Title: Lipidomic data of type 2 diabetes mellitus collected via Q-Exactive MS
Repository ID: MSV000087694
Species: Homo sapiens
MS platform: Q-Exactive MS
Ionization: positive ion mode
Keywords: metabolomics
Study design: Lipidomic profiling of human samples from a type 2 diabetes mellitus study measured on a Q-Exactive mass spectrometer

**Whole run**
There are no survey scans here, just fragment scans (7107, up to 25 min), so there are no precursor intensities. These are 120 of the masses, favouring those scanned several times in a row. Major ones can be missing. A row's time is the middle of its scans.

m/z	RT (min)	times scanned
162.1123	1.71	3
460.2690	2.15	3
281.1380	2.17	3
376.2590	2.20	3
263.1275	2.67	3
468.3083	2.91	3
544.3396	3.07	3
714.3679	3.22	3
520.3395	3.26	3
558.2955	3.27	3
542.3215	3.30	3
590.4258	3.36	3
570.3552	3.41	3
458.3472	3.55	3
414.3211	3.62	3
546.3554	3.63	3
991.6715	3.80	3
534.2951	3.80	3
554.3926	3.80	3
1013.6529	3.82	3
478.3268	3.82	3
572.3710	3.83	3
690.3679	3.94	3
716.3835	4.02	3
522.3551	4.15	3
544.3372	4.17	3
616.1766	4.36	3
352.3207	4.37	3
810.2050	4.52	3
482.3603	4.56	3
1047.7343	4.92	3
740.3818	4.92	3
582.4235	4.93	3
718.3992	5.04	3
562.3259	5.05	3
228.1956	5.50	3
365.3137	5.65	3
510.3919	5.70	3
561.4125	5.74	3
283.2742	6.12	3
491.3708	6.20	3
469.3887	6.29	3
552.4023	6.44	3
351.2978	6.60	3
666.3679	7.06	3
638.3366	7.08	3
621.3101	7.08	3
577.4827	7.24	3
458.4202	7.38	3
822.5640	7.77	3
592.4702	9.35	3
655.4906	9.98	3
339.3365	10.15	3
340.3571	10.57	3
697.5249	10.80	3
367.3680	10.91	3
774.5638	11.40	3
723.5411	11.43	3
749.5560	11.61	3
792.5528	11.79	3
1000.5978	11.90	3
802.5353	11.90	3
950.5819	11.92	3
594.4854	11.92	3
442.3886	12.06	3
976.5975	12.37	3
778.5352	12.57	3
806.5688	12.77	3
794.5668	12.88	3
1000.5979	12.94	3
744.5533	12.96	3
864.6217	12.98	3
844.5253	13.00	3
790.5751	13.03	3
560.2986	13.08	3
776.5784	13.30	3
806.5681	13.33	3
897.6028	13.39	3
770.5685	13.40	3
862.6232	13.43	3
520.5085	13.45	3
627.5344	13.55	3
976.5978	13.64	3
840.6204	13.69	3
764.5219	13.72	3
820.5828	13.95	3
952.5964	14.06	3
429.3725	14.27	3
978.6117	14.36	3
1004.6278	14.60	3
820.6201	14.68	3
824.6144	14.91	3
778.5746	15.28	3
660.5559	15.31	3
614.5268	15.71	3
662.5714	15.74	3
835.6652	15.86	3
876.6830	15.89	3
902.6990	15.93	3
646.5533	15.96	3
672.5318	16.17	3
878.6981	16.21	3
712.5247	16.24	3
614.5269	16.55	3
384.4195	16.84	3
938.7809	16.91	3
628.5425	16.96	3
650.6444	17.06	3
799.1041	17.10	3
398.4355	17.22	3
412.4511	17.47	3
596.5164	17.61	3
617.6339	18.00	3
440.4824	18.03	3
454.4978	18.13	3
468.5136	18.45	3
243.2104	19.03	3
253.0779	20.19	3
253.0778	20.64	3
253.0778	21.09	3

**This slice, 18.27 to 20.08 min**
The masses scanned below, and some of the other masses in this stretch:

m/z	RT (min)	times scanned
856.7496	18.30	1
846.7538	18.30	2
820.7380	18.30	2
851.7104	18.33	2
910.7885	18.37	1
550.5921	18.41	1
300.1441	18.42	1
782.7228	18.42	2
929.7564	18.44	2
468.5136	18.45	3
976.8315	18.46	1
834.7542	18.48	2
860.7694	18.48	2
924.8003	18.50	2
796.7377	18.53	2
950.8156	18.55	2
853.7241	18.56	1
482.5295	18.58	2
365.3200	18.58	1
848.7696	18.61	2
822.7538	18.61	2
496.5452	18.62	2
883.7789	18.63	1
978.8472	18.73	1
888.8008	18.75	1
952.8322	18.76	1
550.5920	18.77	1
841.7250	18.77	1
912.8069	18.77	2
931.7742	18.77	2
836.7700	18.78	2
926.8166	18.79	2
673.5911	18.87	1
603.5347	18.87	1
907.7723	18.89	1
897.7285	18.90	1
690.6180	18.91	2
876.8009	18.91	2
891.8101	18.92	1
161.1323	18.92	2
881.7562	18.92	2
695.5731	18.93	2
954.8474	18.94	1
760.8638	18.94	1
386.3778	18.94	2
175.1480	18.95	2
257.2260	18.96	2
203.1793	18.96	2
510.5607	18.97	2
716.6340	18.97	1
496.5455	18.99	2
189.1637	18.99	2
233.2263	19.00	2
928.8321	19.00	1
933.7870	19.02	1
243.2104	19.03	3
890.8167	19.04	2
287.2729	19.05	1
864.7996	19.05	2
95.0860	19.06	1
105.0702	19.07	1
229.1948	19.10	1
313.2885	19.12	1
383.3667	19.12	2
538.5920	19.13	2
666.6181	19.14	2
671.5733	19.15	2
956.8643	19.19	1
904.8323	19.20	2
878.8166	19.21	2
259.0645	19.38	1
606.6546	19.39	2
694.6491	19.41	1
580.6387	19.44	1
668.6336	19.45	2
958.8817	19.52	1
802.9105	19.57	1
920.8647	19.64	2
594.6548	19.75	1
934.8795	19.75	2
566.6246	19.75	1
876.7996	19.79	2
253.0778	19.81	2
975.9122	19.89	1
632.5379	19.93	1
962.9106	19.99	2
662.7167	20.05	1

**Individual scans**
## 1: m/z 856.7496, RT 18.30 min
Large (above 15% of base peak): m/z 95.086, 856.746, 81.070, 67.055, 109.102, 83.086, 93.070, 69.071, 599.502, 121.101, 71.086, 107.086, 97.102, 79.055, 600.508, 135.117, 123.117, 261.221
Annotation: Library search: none. No confident formula. Low-mass fragments fit 135.117 C10H15+, 123.117 C9H15+, 121.101 C9H13+, 109.102 C8H13+, 107.086 C8H11+, 97.102 C7H13+, 95.086 C7H11+, 93.070 C7H9+, 83.086 C6H11+, 81.070 C6H9+, 79.055 C6H7+, 71.086 C5H11+, 69.071 C5H9+, 67.055 C5H7+.

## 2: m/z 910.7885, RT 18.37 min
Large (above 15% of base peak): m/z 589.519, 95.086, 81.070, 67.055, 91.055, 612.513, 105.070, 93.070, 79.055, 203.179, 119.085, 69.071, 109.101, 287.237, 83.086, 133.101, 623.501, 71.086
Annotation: Ion formula C58H104NO6+; adduct and structure open. Estimated probability 0.95. Class: Glycerolipids.
Peak assignments: 612.513: C40H68O4+•; 589.519: C38H69O4+; 203.179: C15H23+; 133.101: C10H13+; 119.085: C9H11+; 109.101: C8H13+; 105.070: C8H9+; 95.086: C7H11+; 93.070: C7H9+; 91.055: C7H7+; 83.086: C6H11+; 81.070: C6H9+; 79.055: C6H7+; 71.086: C5H11+; 69.071: C5H9+; 67.055: C5H7+

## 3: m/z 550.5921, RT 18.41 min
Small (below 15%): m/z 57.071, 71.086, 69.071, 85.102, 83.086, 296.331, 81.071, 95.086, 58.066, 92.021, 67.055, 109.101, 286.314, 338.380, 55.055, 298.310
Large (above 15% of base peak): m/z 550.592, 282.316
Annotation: Ion formula C37H76NO+; adduct and structure open. Estimated probability 0.92.
Peak assignments: 550.592: precursor; 298.310: C19H40NO+; 282.316: C19H40N+; 109.101: C8H13+; 95.086: C7H11+; 85.102: C6H13+; 83.086: C6H11+; 81.071: C6H9+; 71.086: C5H11+; 69.071: C5H9+; 67.055: C5H7+; 58.066: C3H8N+; 57.071: C4H9+; 55.055: C4H7+

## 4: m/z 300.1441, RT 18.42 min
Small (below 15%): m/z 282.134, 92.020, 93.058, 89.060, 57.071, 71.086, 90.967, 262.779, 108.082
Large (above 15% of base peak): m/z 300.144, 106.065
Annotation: C14H22NO6+ fits the precursor's mass; [M+H]+ of C14H21NO6. Structure not assigned.
Peak assignments: 300.144: precursor; 282.134: C14H20NO5+ (loss of H2O); 106.065: C7H8N+; 93.058: C6H7N+•; 89.060: C4H9O2+; 71.086: C5H11+; 57.071: C4H9+

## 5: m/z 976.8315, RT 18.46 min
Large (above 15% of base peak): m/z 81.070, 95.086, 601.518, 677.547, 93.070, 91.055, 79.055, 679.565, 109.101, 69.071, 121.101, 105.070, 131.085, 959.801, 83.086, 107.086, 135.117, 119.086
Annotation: [M+NH4]+ of TG 60:8, C63H106O6 (rule-based lipid annotation). Sum composition; the individual chains are not resolved.
Peak assignments: 135.117: C10H15+; 131.085: C10H11+; 121.101: C9H13+; 119.086: C9H11+; 109.101: C8H13+; 107.086: C8H11+; 105.070: C8H9+; 95.086: C7H11+; 93.070: C7H9+; 91.055: C7H7+; 83.086: C6H11+; 81.070: C6H9+; 79.055: C6H7+; 69.071: C5H9+

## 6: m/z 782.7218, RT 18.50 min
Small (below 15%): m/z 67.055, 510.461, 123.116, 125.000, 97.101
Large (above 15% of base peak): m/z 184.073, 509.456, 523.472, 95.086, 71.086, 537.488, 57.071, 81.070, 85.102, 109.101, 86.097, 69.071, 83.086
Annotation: Formula only (level 4): ion C48H96NO6+; adduct uncertain.
Peak assignments: 537.488: C34H65O4+; 523.472: C33H63O4+; 123.116: C9H15+; 109.101: C8H13+; 97.101: C7H13+; 95.086: C7H11+; 86.097: C5H12N+; 85.102: C6H13+; 83.086: C6H11+; 81.070: C6H9+; 71.086: C5H11+; 69.071: C5H9+; 67.055: C5H7+; 57.071: C4H9+

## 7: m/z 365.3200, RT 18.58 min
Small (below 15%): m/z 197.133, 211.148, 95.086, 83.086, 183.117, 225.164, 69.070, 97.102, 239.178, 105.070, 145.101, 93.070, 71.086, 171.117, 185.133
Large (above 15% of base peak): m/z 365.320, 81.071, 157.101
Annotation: Ion formula C27H41+; adduct and structure open. Estimated probability 0.93. Class: Steroids and steroid derivatives.
Peak assignments: 365.320: precursor; 225.164: C17H21+; 211.148: C16H19+; 197.133: C15H17+; 185.133: C14H17+; 183.117: C14H15+; 171.117: C13H15+; 157.101: C12H13+; 145.101: C11H13+; 105.070: C8H9+; 97.102: C7H13+; 95.086: C7H11+; 93.070: C7H9+; 83.086: C6H11+; 81.071: C6H9+; 71.086: C5H11+; 69.070: C5H9+

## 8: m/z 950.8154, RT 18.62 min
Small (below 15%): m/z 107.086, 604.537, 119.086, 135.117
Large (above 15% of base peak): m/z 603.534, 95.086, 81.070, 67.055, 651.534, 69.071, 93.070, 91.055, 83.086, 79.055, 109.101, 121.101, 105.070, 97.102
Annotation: Level 3: TG 58:7 | C61H104O6 | [M+NH4]+. Sum composition; the individual chains are not resolved.
Peak assignments: 135.117: C10H15+; 121.101: C9H13+; 119.086: C9H11+; 109.101: C8H13+; 107.086: C8H11+; 105.070: C8H9+; 97.102: C7H13+; 95.086: C7H11+; 93.070: C7H9+; 91.055: C7H7+; 83.086: C6H11+; 81.070: C6H9+; 79.055: C6H7+; 69.071: C5H9+; 67.055: C5H7+

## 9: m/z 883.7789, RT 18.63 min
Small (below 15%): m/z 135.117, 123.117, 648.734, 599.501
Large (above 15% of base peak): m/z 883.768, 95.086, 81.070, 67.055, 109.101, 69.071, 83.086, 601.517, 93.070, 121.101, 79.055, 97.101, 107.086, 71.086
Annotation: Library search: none. No confident formula. Low-mass fragments fit 123.117 C9H15+, 121.101 C9H13+, 109.101 C8H13+, 107.086 C8H11+, 97.101 C7H13+, 95.086 C7H11+, 93.070 C7H9+, 83.086 C6H11+, 81.070 C6H9+, 79.055 C6H7+, 71.086 C5H11+, 69.071 C5H9+, 67.055 C5H7+.

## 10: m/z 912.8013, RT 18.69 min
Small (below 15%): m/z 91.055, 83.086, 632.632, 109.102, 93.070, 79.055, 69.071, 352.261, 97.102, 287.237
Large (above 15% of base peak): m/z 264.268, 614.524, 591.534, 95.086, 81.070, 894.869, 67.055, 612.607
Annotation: Level 3: TG 55:5 | C58H102O6 | [M+NH4]+.
Peak assignments: 352.261: C21H36O4+•; 287.237: C20H31O+; 109.102: C8H13+; 97.102: C7H13+; 95.086: C7H11+; 93.070: C7H9+; 91.055: C7H7+; 83.086: C6H11+; 81.070: C6H9+; 79.055: C6H7+; 69.071: C5H9+; 67.055: C5H7+

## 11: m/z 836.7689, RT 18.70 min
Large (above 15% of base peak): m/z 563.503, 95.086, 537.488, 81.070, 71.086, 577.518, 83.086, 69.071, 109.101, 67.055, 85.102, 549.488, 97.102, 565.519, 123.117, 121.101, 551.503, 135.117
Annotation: [M+NH4]+ of TG 49:1, C52H98O6 (rule-based lipid annotation). Only the total of carbons and double bonds is known.
Peak assignments: 565.519: C36H69O4+; 563.503: C36H67O4+; 549.488: C35H65O4+; 537.488: C34H65O4+; 135.117: C10H15+; 123.117: C9H15+; 121.101: C9H13+; 109.101: C8H13+; 97.102: C7H13+; 95.086: C7H11+; 85.102: C6H13+; 83.086: C6H11+; 81.070: C6H9+; 71.086: C5H11+; 69.071: C5H9+; 67.055: C5H7+

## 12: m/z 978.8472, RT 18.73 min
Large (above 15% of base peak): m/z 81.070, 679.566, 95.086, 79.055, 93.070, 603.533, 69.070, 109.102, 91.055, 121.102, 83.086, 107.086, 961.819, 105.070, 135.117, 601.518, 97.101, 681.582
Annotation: Lipid: TG 60:7 (C63H108O6, [M+NH4]+). Only the total of carbons and double bonds is known.
Peak assignments: 681.582: C45H77O4+; 679.566: C45H75O4+; 135.117: C10H15+; 121.102: C9H13+; 109.102: C8H13+; 107.086: C8H11+; 105.070: C8H9+; 97.101: C7H13+; 95.086: C7H11+; 93.070: C7H9+; 91.055: C7H7+; 83.086: C6H11+; 81.070: C6H9+; 79.055: C6H7+; 69.070: C5H9+

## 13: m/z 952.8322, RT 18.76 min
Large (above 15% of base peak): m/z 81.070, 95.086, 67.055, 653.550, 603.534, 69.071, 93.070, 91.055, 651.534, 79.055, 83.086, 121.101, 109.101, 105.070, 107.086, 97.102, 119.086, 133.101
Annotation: Level 3: TG 58:6 | C61H106O6 | [M+NH4]+. Only the total of carbons and double bonds is known.
Peak assignments: 133.101: C10H13+; 121.101: C9H13+; 119.086: C9H11+; 109.101: C8H13+; 107.086: C8H11+; 105.070: C8H9+; 97.102: C7H13+; 95.086: C7H11+; 93.070: C7H9+; 91.055: C7H7+; 83.086: C6H11+; 81.070: C6H9+; 79.055: C6H7+; 69.071: C5H9+; 67.055: C5H7+

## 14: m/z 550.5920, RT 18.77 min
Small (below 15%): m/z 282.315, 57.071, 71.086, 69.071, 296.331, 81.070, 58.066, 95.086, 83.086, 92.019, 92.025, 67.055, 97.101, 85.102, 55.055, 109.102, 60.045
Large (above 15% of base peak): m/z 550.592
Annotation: Ion formula C37H76NO+; adduct and structure open. Estimated probability 0.92.
Peak assignments: 550.592: precursor; 282.315: C19H40N+; 109.102: C8H13+; 97.101: C7H13+; 95.086: C7H11+; 85.102: C6H13+; 83.086: C6H11+; 81.070: C6H9+; 71.086: C5H11+; 69.071: C5H9+; 67.055: C5H7+; 60.045: C2H6NO+; 58.066: C3H8N+; 57.071: C4H9+; 55.055: C4H7+

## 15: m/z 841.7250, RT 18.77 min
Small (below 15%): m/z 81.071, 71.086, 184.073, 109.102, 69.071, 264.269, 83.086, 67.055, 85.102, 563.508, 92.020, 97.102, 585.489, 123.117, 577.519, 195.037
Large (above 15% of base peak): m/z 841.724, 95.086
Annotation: Appears at about the same time as scan 11, and together they fit one molecule, C52H98O6, as [M+NH4]+ there and [M+Na]+ here. Without that clue: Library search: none. No confident formula. Low-mass fragments fit 123.117 C9H15+, 109.102 C8H13+, 97.102 C7H13+, 95.086 C7H11+, 85.102 C6H13+, 83.086 C6H11+, 81.071 C6H9+, 71.086 C5H11+, 69.071 C5H9+, 67.055 C5H7+.

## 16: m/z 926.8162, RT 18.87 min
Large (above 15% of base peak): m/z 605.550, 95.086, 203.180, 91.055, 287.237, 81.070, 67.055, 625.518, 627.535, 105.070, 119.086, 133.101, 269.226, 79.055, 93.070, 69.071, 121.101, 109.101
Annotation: [M+NH4]+ of TG 56:5, C59H104O6 (rule-based lipid annotation).
Peak assignments: 627.535: C41H71O4+; 287.237: C20H31O+; 269.226: C20H29+; 203.180: C15H23+; 133.101: C10H13+; 121.101: C9H13+; 119.086: C9H11+; 109.101: C8H13+; 105.070: C8H9+; 95.086: C7H11+; 93.070: C7H9+; 91.055: C7H7+; 81.070: C6H9+; 79.055: C6H7+; 69.071: C5H9+; 67.055: C5H7+

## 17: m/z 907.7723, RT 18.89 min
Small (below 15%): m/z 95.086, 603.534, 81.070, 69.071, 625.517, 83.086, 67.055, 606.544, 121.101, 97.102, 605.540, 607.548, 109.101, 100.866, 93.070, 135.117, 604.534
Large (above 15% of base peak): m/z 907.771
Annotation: Best ion formula, uncertain: C57H104NaO6+.
Peak assignments: 907.771: precursor; 625.517: C39H70NaO4+; 607.548: C42H71O2+; 603.534: C37H72NaO4+; 135.117: C10H15+; 121.101: C9H13+; 109.101: C8H13+; 97.102: C7H13+; 95.086: C7H11+; 93.070: C7H9+; 83.086: C6H11+; 81.070: C6H9+; 69.071: C5H9+; 67.055: C5H7+

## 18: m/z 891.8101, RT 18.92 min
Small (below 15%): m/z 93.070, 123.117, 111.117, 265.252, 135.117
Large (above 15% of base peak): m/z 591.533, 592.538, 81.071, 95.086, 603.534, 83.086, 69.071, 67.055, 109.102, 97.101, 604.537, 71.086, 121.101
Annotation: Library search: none. No confident formula. Low-mass fragments fit 135.117 C10H15+, 123.117 C9H15+, 121.101 C9H13+, 111.117 C8H15+, 109.102 C8H13+, 97.101 C7H13+, 95.086 C7H11+, 93.070 C7H9+, 83.086 C6H11+, 81.071 C6H9+, 71.086 C5H11+, 69.071 C5H9+, 67.055 C5H7+.

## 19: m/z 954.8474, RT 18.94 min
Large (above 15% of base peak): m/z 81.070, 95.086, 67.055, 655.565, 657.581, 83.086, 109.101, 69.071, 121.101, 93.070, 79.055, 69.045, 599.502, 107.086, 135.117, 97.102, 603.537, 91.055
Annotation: Lipid: TG 58:5 (C61H108O6, [M+NH4]+). Only the total of carbons and double bonds is known.
Peak assignments: 603.537: C39H71O4+; 135.117: C10H15+; 121.101: C9H13+; 109.101: C8H13+; 107.086: C8H11+; 97.102: C7H13+; 95.086: C7H11+; 93.070: C7H9+; 91.055: C7H7+; 83.086: C6H11+; 81.070: C6H9+; 79.055: C6H7+; 69.071: C5H9+; 67.055: C5H7+

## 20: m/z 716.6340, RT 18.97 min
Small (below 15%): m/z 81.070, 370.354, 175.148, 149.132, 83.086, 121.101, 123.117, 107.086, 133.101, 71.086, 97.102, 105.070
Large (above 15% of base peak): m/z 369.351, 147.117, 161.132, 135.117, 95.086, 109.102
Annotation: CE 22:5, C49H78O2, [M+NH4]+; cholesteryl ester by its class-specific fragments. The chain is known only by its carbons and double bonds.
Peak assignments: 175.148: C13H19+; 161.132: C12H17+; 149.132: C11H17+; 147.117: C11H15+; 135.117: C10H15+; 133.101: C10H13+; 123.117: C9H15+; 121.101: C9H13+; 109.102: C8H13+; 107.086: C8H11+; 105.070: C8H9+; 97.102: C7H13+; 95.086: C7H11+; 83.086: C6H11+; 81.070: C6H9+; 71.086: C5H11+

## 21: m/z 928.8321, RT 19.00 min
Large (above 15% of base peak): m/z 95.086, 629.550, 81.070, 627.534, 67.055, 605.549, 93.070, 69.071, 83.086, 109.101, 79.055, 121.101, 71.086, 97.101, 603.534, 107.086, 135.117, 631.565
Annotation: triacylglycerol; TG 56:4; C59H106O6; [M+NH4]+. Sum composition; the individual chains are not resolved.
Peak assignments: 135.117: C10H15+; 121.101: C9H13+; 109.101: C8H13+; 107.086: C8H11+; 97.101: C7H13+; 95.086: C7H11+; 93.070: C7H9+; 83.086: C6H11+; 81.070: C6H9+; 79.055: C6H7+; 71.086: C5H11+; 69.071: C5H9+; 67.055: C5H7+

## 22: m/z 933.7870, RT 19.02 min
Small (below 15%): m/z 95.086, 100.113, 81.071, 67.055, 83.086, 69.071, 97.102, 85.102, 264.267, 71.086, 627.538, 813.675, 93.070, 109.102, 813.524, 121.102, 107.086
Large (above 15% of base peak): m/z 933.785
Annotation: Comes out with scan 21, and together they fit one molecule, C59H106O6, as [M+NH4]+ there and [M+Na]+ here. So this ion is probably C59H106NaO6+.
Peak assignments: 933.785: precursor; 627.538: C41H71O4+; 121.102: C9H13+; 109.102: C8H13+; 107.086: C8H11+; 97.102: C7H13+; 95.086: C7H11+; 93.070: C7H9+; 85.102: C6H13+; 83.086: C6H11+; 81.071: C6H9+; 71.086: C5H11+; 69.071: C5H9+; 67.055: C5H7+

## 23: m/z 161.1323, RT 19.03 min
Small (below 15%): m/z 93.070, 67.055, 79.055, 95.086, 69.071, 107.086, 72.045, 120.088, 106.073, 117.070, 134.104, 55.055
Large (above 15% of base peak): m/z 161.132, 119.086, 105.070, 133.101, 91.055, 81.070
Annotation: Ion formula C12H17+; adduct and structure open. Possibly formed in the source. Estimated probability 0.99.
Peak assignments: 161.132: precursor; 133.101: C10H13+ (loss of C2H4); 119.086: C9H11+ (loss of C3H6); 107.086: C8H11+ (loss of C4H6); 105.070: C8H9+ (loss of C4H8); 95.086: C7H11+ (loss of C5H6); 93.070: C7H9+ (loss of C5H8); 91.055: C7H7+ (loss of C5H10); 81.070: C6H9+ (loss of C6H8); 79.055: C6H7+ (loss of C6H10); 69.071: C5H9+ (loss of C7H8); 67.055: C5H7+ (loss of C7H10)

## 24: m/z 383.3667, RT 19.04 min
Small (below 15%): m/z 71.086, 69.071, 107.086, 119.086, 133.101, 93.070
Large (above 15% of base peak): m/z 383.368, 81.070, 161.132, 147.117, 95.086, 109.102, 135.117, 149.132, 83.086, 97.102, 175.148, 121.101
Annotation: Ion formula C28H47+; adduct and structure open. Estimated probability 1.00. Class: Steroids and steroid derivatives.
Ranked candidates: Campesterol, CC(C)C(C)CCC(C)C1CCC2C3CC=C4CC(O)CCC4(C)C3CCC12C as [M+H-H2O]+: 26%; 6alpha-hydroxycampestanol, CC(C)C(C)CCC(C)C1CCC2C3CC(O)C4CC(O)CCC4(C)C3CCC12C as [M+H-2H2O]+: 4%; other: 70%
Peak assignments: 383.368: precursor; 175.148: C13H19+; 161.132: C12H17+; 149.132: C11H17+; 147.117: C11H15+; 135.117: C10H15+; 133.101: C10H13+; 121.101: C9H13+; 119.086: C9H11+; 109.102: C8H13+; 107.086: C8H11+; 97.102: C7H13+; 95.086: C7H11+; 93.070: C7H9+; 83.086: C6H11+; 81.070: C6H9+; 71.086: C5H11+; 69.071: C5H9+

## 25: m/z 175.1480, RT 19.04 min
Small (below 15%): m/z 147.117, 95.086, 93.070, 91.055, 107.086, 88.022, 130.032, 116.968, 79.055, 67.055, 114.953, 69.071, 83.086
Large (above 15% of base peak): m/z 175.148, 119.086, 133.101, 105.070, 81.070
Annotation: Ion formula C13H19+; adduct and structure open. Estimated probability 1.00.
Ranked candidates for C13H20O [M+H-H2O]+: 2,5,5-trimethyl-1,3,6,7-tetrahydronaphthalen-2-ol, CC1(O)CC=C2C(=CCCC2(C)C)C1: 12%; CC1=CC2=CC(O)CC(C)(C)C2CC1 (in silico): 3%; other: 85%
Peak assignments: 175.148: precursor; 147.117: C11H15+ (loss of C2H4); 133.101: C10H13+ (loss of C3H6); 119.086: C9H11+ (loss of C4H8); 107.086: C8H11+ (loss of C5H8); 105.070: C8H9+ (loss of C5H10); 95.086: C7H11+ (loss of C6H8); 93.070: C7H9+ (loss of C6H10); 91.055: C7H7+ (loss of C6H12); 83.086: C6H11+ (loss of C7H8); 81.070: C6H9+ (loss of C7H10); 79.055: C6H7+ (loss of C7H12); 69.071: C5H9+; 67.055: C5H7+

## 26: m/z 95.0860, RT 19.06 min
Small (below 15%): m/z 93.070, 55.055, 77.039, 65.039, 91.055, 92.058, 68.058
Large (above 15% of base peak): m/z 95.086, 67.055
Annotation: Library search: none. No confident formula. Neutral losses: C2H4 to 67.055. Low-mass fragments fit 93.070 C7H9+, 67.055 C5H7+.

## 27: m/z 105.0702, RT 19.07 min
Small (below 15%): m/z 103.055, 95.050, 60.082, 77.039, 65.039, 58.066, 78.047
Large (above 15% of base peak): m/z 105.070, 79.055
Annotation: Ion formula C8H9+; adduct and structure open.

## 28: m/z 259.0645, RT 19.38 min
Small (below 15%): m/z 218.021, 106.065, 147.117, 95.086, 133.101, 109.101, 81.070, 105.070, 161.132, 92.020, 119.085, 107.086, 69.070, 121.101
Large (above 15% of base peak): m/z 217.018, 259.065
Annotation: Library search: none. No confident formula. Neutral losses: C3H6 to 217.018. Low-mass fragments fit 133.101 C10H13+, 109.101 C8H13+, 106.065 C7H8N+, 95.086 C7H11+.

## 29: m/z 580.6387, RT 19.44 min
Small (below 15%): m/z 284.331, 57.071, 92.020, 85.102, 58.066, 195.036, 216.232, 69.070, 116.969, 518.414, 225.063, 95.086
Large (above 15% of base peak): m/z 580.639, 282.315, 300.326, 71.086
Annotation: Best ion formula, uncertain: C39H82NO+. Estimated probability 0.66.
Peak assignments: 580.639: precursor; 284.331: C19H42N+; 282.315: C19H40N+; 95.086: C7H11+; 85.102: C6H13+; 71.086: C5H11+; 69.070: C5H9+; 58.066: C3H8N+; 57.071: C4H9+

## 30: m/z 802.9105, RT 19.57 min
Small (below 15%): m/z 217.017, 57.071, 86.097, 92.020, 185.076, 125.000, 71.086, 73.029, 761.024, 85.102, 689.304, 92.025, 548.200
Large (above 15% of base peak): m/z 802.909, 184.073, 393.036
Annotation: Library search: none. No confident formula. Low-mass fragments fit 86.097 C5H12N+, 85.102 C6H13+, 73.029 C3H5O2+, 71.086 C5H11+, 57.071 C4H9+.

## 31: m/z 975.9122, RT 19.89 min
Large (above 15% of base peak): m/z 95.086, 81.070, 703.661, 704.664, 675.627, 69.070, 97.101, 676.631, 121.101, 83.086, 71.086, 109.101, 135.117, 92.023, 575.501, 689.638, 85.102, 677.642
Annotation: Best ion formula, uncertain: C62H120NO6+.

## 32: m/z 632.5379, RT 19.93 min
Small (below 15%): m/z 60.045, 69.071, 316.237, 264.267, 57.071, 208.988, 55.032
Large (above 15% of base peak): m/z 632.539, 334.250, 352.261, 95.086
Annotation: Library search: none. Formula candidates: C36H75NO5P+ 0.08. Low-mass fragments fit 95.086 C7H11+, 69.071 C5H9+.

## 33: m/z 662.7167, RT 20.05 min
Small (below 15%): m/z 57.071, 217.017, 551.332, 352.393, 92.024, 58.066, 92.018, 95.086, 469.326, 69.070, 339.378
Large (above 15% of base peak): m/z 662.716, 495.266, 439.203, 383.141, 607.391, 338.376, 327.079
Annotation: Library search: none. No confident formula. Low-mass fragments fit 95.086 C7H11+, 92.024 C4H2N3+.

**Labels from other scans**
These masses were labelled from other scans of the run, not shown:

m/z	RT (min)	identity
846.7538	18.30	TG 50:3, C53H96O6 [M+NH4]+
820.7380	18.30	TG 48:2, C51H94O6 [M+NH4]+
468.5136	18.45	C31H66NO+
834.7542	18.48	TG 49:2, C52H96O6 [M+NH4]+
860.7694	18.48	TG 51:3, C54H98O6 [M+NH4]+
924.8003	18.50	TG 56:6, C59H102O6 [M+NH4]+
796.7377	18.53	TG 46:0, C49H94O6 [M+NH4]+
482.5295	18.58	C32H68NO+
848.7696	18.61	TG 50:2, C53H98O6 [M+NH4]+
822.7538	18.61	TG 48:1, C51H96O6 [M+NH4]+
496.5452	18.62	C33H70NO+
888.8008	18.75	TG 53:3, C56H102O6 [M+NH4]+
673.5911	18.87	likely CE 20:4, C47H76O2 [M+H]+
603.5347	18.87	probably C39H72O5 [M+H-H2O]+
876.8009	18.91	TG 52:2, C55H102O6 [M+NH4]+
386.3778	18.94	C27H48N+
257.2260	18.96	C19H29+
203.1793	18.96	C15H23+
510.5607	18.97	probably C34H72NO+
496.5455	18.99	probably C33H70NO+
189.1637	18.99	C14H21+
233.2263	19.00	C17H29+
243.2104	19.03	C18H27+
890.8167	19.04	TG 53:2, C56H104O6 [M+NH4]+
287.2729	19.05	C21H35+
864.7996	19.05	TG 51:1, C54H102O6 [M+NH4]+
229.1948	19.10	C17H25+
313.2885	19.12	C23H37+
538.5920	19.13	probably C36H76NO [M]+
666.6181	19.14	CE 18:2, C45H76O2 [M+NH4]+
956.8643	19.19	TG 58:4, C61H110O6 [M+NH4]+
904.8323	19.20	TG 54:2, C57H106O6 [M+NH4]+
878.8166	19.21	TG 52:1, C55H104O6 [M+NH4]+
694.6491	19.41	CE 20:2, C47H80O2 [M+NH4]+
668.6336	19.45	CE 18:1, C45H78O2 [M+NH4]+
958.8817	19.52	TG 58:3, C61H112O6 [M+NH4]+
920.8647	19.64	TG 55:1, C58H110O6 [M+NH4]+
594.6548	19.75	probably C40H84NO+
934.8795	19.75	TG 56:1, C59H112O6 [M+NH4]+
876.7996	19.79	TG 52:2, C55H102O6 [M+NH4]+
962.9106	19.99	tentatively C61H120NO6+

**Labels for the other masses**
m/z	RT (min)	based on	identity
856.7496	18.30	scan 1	unassigned
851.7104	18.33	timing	probably [M+Na]+ of the molecule that gives 846.7538 (TG 50:3)
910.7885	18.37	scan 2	C58H104NO6+
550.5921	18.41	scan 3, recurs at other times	C37H76NO+ (perhaps background, or a peak's tail)
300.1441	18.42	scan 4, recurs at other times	probably C14H21NO6 [M+H]+ (perhaps background, or a peak's tail)
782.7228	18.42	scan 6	C48H96NO6+
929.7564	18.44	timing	probably [M+Na]+ of the molecule that gives 924.8003 (TG 56:6)
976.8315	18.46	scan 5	TG 60:8, C63H106O6 [M+NH4]+
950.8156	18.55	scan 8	TG 58:7, C61H104O6 [M+NH4]+
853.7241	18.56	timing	probably [M+Na]+ of the molecule that gives 848.7696 (TG 50:2)
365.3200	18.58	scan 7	C27H41+
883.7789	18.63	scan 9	unassigned
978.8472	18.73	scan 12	TG 60:7, C63H108O6 [M+NH4]+
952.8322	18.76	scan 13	TG 58:6, C61H106O6 [M+NH4]+
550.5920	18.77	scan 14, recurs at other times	C37H76NO+ (perhaps background, or a peak's tail)
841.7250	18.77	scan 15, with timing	probably [M+Na]+ of the molecule that gives 836.7700 (TG 49:1)
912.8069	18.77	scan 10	TG 55:5, C58H102O6 [M+NH4]+
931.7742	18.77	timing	probably [M+Na]+ of the molecule that gives 926.8166 (TG 56:5)
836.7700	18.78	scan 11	TG 49:1, C52H98O6 [M+NH4]+
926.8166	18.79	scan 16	TG 56:5, C59H104O6 [M+NH4]+
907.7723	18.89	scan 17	tentatively C57H104NaO6+
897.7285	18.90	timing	probably [M+K]+ of the molecule that gives 876.8009 (TG 52:2)
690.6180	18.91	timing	probably [M+NH4]+ of the molecule that gives 673.5911 (likely CE 20:4)
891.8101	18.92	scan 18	unassigned
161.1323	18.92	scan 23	C12H17+
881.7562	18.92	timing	probably [M+Na]+ of the molecule that gives 876.8009 (TG 52:2)
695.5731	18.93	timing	probably [M+Na]+ of the molecule that gives 673.5911 (likely CE 20:4)
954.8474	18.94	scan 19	TG 58:5, C61H108O6 [M+NH4]+
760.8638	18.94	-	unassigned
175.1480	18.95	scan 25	C13H19+
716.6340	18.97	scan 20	CE 22:5, C49H78O2 [M+NH4]+
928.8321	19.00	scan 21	TG 56:4, C59H106O6 [M+NH4]+
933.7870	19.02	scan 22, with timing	probably [M+Na]+ of the molecule that gives 928.8321 (TG 56:4)
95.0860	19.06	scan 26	unassigned
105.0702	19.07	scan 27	probably C8H9+
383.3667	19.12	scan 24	C28H47+
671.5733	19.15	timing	probably [M+Na]+ of the molecule that gives 666.6181 (CE 18:2)
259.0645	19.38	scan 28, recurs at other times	unassigned (perhaps background, or a peak's tail)
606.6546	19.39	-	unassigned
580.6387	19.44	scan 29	tentatively C39H82NO+
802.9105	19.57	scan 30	unassigned
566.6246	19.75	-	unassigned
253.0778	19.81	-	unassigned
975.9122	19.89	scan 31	perhaps an isotope peak of C62H120NO6+
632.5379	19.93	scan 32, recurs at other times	unassigned (perhaps background, or a peak's tail)
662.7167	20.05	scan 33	unassigned

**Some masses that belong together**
- At 18.30 min, 2 masses probably come from one molecule, TG 50:3 (C53H96O6): 846.7538 [M+NH4]+ and 851.7104 [M+Na]+.
- At 18.50 min, 2 masses probably come from one molecule, TG 56:6 (C59H102O6): 924.8003 [M+NH4]+ and 929.7564 [M+Na]+.
- At 18.61 min, 2 masses probably come from one molecule, TG 50:2 (C53H98O6): 848.7696 [M+NH4]+ and 853.7241 [M+Na]+.
- At 18.78 min, 2 masses probably come from one molecule, TG 49:1 (C52H98O6): 836.7700 [M+NH4]+ and 841.7250 [M+Na]+.
- At 18.79 min, 2 masses probably come from one molecule, TG 56:5 (C59H104O6): 926.8166 [M+NH4]+ and 931.7742 [M+Na]+.
- At 18.87 min, 3 masses probably come from one molecule, likely CE 20:4 (C47H76O2): 673.5911 [M+H]+, 695.5731 [M+Na]+ and 690.6180 [M+NH4]+.
- At 18.91 min, 3 masses probably come from one molecule, TG 52:2 (C55H102O6): 876.8009 [M+NH4]+, 881.7562 [M+Na]+ and 897.7285 [M+K]+.
- At 19.00 min, 2 masses probably come from one molecule, TG 56:4 (C59H106O6): 928.8321 [M+NH4]+ and 933.7870 [M+Na]+.
- At 19.14 min, 2 masses probably come from one molecule, CE 18:2 (C45H76O2): 666.6181 [M+NH4]+ and 671.5733 [M+Na]+.